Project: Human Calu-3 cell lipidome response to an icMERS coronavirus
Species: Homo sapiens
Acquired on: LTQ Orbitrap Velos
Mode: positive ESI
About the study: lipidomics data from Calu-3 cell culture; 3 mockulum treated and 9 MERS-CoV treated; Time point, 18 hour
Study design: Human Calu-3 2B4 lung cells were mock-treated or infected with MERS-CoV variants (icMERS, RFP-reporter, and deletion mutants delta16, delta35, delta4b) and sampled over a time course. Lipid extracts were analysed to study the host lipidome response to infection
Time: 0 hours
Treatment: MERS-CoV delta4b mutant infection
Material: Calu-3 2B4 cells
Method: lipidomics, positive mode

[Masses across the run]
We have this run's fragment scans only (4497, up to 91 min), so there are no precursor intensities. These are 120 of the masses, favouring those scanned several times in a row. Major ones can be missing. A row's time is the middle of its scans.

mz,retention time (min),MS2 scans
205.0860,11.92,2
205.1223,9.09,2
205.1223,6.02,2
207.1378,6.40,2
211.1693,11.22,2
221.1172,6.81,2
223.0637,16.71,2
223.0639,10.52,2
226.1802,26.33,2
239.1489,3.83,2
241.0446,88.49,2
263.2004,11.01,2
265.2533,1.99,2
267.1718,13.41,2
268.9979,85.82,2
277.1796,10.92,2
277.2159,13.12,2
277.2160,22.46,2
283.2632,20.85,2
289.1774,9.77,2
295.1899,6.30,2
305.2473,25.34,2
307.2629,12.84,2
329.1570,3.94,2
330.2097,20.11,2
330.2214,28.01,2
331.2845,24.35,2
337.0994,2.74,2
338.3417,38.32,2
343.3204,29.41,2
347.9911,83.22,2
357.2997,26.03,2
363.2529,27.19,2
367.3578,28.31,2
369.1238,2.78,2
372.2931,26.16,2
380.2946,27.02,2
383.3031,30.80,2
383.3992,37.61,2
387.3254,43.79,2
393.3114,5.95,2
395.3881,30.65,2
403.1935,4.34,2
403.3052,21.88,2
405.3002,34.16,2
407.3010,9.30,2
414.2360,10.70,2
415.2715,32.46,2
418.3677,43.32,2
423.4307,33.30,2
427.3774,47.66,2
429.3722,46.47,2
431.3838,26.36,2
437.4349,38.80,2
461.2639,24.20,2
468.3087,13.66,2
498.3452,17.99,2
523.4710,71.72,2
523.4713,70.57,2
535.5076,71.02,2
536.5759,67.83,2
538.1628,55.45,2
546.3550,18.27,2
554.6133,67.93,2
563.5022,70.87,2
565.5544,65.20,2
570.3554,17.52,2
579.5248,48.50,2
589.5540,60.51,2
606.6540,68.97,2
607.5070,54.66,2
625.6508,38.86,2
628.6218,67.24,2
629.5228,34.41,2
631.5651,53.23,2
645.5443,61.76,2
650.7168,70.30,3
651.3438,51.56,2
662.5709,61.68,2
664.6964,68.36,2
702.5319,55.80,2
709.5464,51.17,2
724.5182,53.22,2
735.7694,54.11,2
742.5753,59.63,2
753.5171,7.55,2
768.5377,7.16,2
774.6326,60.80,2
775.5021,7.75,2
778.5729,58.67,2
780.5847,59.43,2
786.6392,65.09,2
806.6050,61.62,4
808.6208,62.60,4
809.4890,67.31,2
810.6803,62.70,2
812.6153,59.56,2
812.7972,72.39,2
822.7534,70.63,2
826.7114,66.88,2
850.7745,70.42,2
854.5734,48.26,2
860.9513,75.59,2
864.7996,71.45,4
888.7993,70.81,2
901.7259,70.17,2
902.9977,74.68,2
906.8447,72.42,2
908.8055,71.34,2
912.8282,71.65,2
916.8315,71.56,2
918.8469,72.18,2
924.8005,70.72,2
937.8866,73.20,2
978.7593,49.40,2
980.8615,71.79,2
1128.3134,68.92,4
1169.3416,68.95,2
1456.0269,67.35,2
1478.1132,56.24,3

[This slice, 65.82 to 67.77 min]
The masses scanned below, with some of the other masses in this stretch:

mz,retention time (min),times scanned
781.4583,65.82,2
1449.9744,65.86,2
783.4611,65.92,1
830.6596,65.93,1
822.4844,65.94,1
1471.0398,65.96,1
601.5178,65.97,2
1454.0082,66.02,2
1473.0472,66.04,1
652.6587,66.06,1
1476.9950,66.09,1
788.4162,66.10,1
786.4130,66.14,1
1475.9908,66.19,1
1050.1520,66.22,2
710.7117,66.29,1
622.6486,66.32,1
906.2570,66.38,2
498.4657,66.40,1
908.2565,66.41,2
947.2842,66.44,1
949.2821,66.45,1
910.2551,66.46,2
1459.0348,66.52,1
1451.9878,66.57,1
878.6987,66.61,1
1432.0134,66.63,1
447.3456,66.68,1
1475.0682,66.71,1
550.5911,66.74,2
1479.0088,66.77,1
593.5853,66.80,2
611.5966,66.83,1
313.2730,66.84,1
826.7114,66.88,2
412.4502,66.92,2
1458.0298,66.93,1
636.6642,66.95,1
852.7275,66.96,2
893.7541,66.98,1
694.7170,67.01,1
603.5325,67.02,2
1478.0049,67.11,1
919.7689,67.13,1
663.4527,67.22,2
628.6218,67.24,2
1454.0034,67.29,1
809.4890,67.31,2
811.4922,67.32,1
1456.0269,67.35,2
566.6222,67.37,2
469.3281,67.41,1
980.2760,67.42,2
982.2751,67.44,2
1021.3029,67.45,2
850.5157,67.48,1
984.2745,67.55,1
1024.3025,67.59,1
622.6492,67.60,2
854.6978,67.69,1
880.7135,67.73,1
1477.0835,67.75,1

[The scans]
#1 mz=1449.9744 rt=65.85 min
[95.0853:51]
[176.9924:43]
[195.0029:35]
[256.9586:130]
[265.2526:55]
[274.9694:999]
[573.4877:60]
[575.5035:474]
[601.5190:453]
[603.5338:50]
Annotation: Ion formula probably C79H144NaO17P2+.
Peak formulas, by exact mass:
- 95.0853 = C7H11+
- 176.9924 = C3H7NaO5P+
- 256.9586 = C3H8NaO8P2+
- 265.2526 = C18H33O+
- 274.9694 = C3H10NaO9P2+

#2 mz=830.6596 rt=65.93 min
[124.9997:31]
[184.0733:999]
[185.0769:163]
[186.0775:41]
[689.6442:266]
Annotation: Composition C47H93NO8P+; not identified further. Likely class: Glycerophospholipids.
Peak formulas, by exact mass:
- 184.0733 = C5H15NO4P+
- 689.6442 = C45H85O4+

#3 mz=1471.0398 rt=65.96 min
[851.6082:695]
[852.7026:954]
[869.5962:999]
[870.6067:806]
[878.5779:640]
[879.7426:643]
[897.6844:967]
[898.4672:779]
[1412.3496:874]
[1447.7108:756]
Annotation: Ion formula probably C81H150NO17P2+. This scan alone may not settle the call. Some main peaks are unassigned, so the spectrum may be mixed.

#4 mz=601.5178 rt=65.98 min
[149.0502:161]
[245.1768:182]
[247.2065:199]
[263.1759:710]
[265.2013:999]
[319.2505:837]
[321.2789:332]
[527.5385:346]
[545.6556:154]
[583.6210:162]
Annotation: Ion formula probably C39H69O4+. This scan alone may not settle the call. Some main peaks are unassigned, so the spectrum may be mixed.

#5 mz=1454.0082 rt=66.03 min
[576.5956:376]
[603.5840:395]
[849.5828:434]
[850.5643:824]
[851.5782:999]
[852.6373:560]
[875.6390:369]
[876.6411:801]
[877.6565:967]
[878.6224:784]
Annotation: Ion formula probably C81H147O17P2+. Another ion of the same compound would help confirm this. Some main peaks are unassigned, so the spectrum may be mixed.

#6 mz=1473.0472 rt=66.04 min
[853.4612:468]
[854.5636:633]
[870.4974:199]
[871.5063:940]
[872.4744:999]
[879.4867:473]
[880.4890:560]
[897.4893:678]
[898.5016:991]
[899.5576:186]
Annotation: Ion formula probably C81H152NO17P2+. This scan alone may not settle the call. Some main peaks are unassigned, so the spectrum may be mixed.

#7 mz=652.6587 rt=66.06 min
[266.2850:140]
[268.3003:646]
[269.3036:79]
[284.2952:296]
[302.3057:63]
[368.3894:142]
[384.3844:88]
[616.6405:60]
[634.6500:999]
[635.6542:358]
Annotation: C42H85NO3, seen as [M+H]+: Cer 42:0;O2. Sum composition; the individual chains are not resolved.
Peak formulas, by exact mass:
- 266.2850 = C18H36N+
- 268.3003 = C18H38N+
- 284.2952 = C18H38NO+
- 302.3057 = C18H40NO2+
- 368.3894 = C24H50NO+
- 616.6405 = C42H82NO+
- 634.6500 = C42H84NO2+

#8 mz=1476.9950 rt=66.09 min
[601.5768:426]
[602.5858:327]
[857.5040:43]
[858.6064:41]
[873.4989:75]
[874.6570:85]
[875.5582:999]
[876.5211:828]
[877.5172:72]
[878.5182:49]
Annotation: Ion formula probably C81H146NaO17P2+. What was isolated is the M+1 isotope of that ion.

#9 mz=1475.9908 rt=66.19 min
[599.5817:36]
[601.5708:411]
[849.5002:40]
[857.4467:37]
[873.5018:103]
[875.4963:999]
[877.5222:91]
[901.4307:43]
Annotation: Ion formula probably C81H146NaO17P2+. This scan alone may not settle the call. Some main peaks are unassigned, so the spectrum may be mixed.

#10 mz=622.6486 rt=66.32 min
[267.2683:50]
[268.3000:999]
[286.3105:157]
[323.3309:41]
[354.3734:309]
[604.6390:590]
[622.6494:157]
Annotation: Likely formula C41H83NO2 ([M+H]+, ion C41H84NO2+).
Peak formulas, by exact mass:
- 267.2683 = C18H35O+
- 268.3000 = C18H38N+
- 286.3105 = C18H40NO+
- 323.3309 = C22H43O+
- 354.3734 = C23H48NO+
- 604.6390 = C41H82NO+
- 622.6494 = C41H84NO2+ precursor
Ranked candidates for C41H83NO2 [M+H]+:
- CCCCCCCCCCCCCCCCCCCCCCC(=O)NC(C)C(O)CCCCCCCCCCCCCCC (in silico), p=0.19
- something else, p=0.81

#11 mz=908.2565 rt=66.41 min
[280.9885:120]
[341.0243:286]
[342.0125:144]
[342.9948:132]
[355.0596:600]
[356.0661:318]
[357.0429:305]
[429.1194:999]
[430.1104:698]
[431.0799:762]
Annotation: Likely siloxane background ion. This scan alone may not settle the call.

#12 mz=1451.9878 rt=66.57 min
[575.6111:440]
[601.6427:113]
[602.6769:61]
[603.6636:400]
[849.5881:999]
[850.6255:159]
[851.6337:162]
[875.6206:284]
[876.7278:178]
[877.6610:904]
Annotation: Ion formula probably C79H146NaO17P2+. This scan alone may not settle the call. Some main peaks are unassigned, so the spectrum may be mixed.

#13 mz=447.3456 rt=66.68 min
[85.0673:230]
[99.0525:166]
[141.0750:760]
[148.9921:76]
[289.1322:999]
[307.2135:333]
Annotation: Ion formula probably C28H47O4+. This scan alone may not settle the call. Some main peaks are unassigned, so the spectrum may be mixed.

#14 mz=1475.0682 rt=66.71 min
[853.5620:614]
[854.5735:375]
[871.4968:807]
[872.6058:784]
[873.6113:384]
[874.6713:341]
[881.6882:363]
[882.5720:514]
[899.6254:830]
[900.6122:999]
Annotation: Ion formula probably C81H154NO17P2+. Some main peaks are unassigned, so the spectrum may be mixed.

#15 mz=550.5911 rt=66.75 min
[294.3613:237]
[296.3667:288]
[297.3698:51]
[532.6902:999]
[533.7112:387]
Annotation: Composition C37H76NO+; not identified further. This scan alone may not settle the call.

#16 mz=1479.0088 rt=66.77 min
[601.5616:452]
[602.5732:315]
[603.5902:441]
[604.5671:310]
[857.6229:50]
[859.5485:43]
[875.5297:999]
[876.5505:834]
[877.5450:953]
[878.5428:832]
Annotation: Ion formula probably C81H148NaO17P2+. What was isolated is the M+1 isotope of that ion.

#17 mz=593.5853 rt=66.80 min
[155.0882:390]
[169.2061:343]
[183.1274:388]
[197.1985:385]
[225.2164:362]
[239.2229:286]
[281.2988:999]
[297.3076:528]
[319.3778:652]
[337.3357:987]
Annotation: Ion formula probably C39H77O3+. This scan alone may not settle the call. Some main peaks are unassigned, so the spectrum may be mixed.

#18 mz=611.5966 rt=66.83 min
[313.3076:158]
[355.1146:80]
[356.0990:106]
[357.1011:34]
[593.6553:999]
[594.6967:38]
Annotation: Composition C39H79O4+; not identified further. This scan alone may not settle the call. Some main peaks are unassigned, so the spectrum may be mixed.

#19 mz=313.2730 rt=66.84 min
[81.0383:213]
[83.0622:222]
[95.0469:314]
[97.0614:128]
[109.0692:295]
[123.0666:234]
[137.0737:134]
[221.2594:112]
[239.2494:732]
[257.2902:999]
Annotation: Ion formula probably C19H37O3+. This scan alone may not settle the call. Some main peaks are unassigned, so the spectrum may be mixed.

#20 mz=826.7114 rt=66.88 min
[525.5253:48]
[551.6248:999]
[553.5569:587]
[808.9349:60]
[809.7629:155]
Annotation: Composition C49H96NO8+; not identified further. This scan alone may not settle the call.

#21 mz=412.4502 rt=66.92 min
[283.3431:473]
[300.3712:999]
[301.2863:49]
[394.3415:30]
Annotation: Composition C27H58NO+; not identified further. This scan alone may not settle the call. Some main peaks are unassigned, so the spectrum may be mixed.

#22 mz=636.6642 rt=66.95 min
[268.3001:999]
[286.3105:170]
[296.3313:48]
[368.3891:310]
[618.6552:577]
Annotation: Tentatively N-[(2S,3R)-3-hydroxyoctadecan-2-yl]tetracosanamide, CCCCCCCCCCCCCCCCCCCCCCCC(=O)NC(C)C(O)CCCCCCCCCCCCCCC or a related isomer (C42H85NO2, [M+H]+).
Peak formulas, by exact mass:
- 268.3001 = C18H38N+
- 286.3105 = C18H40NO+
- 296.3313 = C20H42N+
- 368.3891 = C24H50NO+
- 618.6552 = C42H84NO+

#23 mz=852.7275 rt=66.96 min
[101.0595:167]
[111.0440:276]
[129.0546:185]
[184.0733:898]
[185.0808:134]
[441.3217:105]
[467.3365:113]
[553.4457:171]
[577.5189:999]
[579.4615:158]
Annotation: Fragments with one fitting formula: 129.0546 C6H9O3+, 111.0440 C6H7O2+, 101.0595 C5H9O2+. No formula scored well. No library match.

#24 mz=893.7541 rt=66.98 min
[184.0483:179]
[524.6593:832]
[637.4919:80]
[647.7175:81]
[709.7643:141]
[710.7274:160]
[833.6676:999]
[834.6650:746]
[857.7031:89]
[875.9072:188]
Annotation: Composition C53H101N2O8+; not identified further. Another ion of the same compound would help confirm this.

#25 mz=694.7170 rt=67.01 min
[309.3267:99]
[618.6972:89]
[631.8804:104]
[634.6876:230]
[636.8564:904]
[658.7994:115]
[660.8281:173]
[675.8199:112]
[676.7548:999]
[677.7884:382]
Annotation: Likely inorganic or metal-containing ion.

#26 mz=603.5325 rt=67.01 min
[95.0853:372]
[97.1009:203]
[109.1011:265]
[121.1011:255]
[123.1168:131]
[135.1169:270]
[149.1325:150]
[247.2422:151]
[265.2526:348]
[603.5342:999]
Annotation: Likely formula C39H72O5 ([M+H-H2O]+, ion C39H71O4+). Likely class: Glycerolipids.
Peak formulas, by exact mass:
- 95.0853 = C7H11+
- 97.1009 = C7H13+
- 109.1011 = C8H13+
- 121.1011 = C9H13+
- 123.1168 = C9H15+
- 135.1169 = C10H15+
- 149.1325 = C11H17+
- 247.2422 = C18H31+
- 265.2526 = C18H33O+
- 603.5342 = C39H71O4+ precursor

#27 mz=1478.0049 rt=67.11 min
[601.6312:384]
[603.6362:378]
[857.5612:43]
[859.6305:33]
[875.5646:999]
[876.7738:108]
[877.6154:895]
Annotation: Ion formula probably C81H148NaO17P2+. This scan alone may not settle the call. Some main peaks are unassigned, so the spectrum may be mixed.

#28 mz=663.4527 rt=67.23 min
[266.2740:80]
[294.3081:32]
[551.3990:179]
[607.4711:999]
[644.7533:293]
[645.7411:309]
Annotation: Composition C42H64O4P+; not identified further. This scan alone may not settle the call.

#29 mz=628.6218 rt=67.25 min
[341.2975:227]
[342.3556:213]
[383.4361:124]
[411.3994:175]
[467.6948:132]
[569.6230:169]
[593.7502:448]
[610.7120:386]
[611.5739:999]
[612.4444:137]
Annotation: Ion formula probably C39H82NO4+. This scan alone may not settle the call. Some main peaks are unassigned, so the spectrum may be mixed.

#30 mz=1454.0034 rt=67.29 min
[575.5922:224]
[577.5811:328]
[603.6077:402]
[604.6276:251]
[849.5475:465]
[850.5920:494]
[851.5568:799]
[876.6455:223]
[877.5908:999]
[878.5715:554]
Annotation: Ion formula probably C79H146NaO17P2+. What was isolated is the M+2 isotope of that ion.

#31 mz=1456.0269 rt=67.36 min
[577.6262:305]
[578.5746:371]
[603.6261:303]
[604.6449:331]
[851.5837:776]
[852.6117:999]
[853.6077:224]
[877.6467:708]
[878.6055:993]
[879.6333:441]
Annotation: Ion formula probably C81H149O17P2+. Another ion of the same compound would help confirm this. Some main peaks are unassigned, so the spectrum may be mixed.

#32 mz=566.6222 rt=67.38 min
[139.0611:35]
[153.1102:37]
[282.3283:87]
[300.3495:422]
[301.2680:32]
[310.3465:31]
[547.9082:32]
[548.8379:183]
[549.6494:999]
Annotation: Ion formula probably C38H80NO+. This scan alone may not settle the call. Some main peaks are unassigned, so the spectrum may be mixed.

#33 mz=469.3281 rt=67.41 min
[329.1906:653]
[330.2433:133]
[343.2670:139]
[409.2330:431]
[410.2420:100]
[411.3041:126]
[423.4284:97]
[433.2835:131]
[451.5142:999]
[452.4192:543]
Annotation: Composition C28H46NaO4+; not identified further. This scan alone may not settle the call.

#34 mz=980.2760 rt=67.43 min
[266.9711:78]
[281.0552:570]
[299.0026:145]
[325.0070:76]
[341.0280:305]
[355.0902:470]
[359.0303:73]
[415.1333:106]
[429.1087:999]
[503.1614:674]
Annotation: Likely siloxane background ion. This scan alone may not settle the call.

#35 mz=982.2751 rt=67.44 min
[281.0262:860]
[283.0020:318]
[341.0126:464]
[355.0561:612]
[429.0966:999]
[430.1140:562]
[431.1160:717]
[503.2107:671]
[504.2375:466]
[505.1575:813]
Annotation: Likely siloxane background ion. This scan alone may not settle the call.

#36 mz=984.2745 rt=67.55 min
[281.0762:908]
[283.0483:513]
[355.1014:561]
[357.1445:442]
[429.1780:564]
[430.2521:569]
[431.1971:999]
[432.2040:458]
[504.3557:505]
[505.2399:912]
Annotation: Likely siloxane background ion. This scan alone may not settle the call.

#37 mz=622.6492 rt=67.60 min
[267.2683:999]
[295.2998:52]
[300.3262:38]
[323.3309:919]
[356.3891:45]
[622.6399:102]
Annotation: Ion formula probably C41H84NO2+.
Peak formulas, by exact mass:
- 267.2683 = C18H35O+
- 295.2998 = C20H39O+
- 323.3309 = C22H43O+
- 356.3891 = C23H50NO+

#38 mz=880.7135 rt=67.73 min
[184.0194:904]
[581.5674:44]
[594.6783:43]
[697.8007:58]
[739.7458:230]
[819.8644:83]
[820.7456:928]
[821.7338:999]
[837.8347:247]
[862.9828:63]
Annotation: Composition C50H100NNaO7P+; not identified further. Another ion of the same compound would help confirm this. Some main peaks are unassigned, so the spectrum may be mixed.

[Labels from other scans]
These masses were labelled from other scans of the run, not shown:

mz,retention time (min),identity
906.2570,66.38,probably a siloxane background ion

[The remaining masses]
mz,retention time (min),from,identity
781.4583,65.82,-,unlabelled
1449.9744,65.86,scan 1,tentatively C79H144NaO17P2+
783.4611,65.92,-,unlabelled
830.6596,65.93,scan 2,C47H93NO8P+
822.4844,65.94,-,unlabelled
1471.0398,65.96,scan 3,tentatively C81H150NO17P2+ (the spectrum may be mixed)
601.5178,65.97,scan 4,tentatively C39H69O4+ (the spectrum may be mixed)
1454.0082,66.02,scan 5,tentatively C81H147O17P2+ (the spectrum may be mixed)
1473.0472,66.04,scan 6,tentatively C81H152NO17P2+ (the spectrum may be mixed)
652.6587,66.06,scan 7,"putatively Cer 42:0;O2, C42H85NO3 [M+H]+"
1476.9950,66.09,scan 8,perhaps an isotope peak of C81H146NaO17P2+
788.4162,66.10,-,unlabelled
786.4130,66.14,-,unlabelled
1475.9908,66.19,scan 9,tentatively C81H146NaO17P2+ (the spectrum may be mixed)
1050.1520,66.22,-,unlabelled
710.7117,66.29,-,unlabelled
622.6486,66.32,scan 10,probably C41H83NO2 [M+H]+
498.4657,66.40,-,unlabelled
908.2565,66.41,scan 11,probably a siloxane background ion
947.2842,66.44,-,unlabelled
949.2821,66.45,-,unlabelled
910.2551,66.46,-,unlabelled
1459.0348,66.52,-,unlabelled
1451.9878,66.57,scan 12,tentatively C79H146NaO17P2+ (the spectrum may be mixed)
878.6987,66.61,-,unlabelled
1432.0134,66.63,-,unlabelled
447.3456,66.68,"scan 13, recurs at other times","tentatively C28H47O4+ (the spectrum may be mixed) (perhaps background, or a peak's tail)"
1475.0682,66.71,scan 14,tentatively C81H154NO17P2+ (the spectrum may be mixed)
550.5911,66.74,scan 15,probably C37H76NO+
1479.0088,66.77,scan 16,perhaps an isotope peak of C81H148NaO17P2+
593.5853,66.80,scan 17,tentatively C39H77O3+ (the spectrum may be mixed)
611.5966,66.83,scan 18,probably C39H79O4+ (the spectrum may be mixed)
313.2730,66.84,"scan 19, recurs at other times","tentatively C19H37O3+ (the spectrum may be mixed) (perhaps background, or a peak's tail)"
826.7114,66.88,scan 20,probably C49H96NO8+
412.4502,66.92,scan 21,probably C27H58NO+ (the spectrum may be mixed)
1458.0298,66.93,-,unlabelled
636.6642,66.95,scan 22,"tentatively N-[(2S,3R)-3-hydroxyoctadecan-2-yl]tetracosanamide or an isomer, C42H85NO2 [M+H]+"
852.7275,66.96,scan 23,unlabelled
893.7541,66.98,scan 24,probably C53H101N2O8+
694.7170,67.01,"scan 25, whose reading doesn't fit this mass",unlabelled
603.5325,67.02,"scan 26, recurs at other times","probably C39H72O5 [M+H-H2O]+ (perhaps background, or a peak's tail)"
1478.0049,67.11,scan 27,tentatively C81H148NaO17P2+ (the spectrum may be mixed)
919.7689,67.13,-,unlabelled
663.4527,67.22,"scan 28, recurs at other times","probably C42H64O4P+ (perhaps background, or a peak's tail)"
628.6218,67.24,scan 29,tentatively C39H82NO4+ (the spectrum may be mixed)
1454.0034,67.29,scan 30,perhaps an isotope peak of C79H146NaO17P2+
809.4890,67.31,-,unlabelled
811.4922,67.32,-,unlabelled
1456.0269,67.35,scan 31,tentatively C81H149O17P2+ (the spectrum may be mixed)
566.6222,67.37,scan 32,tentatively C38H80NO+ (the spectrum may be mixed)
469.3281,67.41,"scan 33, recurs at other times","probably C28H46NaO4+ (perhaps background, or a peak's tail)"
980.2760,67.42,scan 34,probably a siloxane background ion
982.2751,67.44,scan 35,probably a siloxane background ion
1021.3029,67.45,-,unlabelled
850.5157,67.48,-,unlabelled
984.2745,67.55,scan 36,probably a siloxane background ion
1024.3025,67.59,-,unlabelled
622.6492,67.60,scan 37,tentatively C41H84NO2+
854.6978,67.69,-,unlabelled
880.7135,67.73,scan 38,probably C50H100NNaO7P+ (the spectrum may be mixed)
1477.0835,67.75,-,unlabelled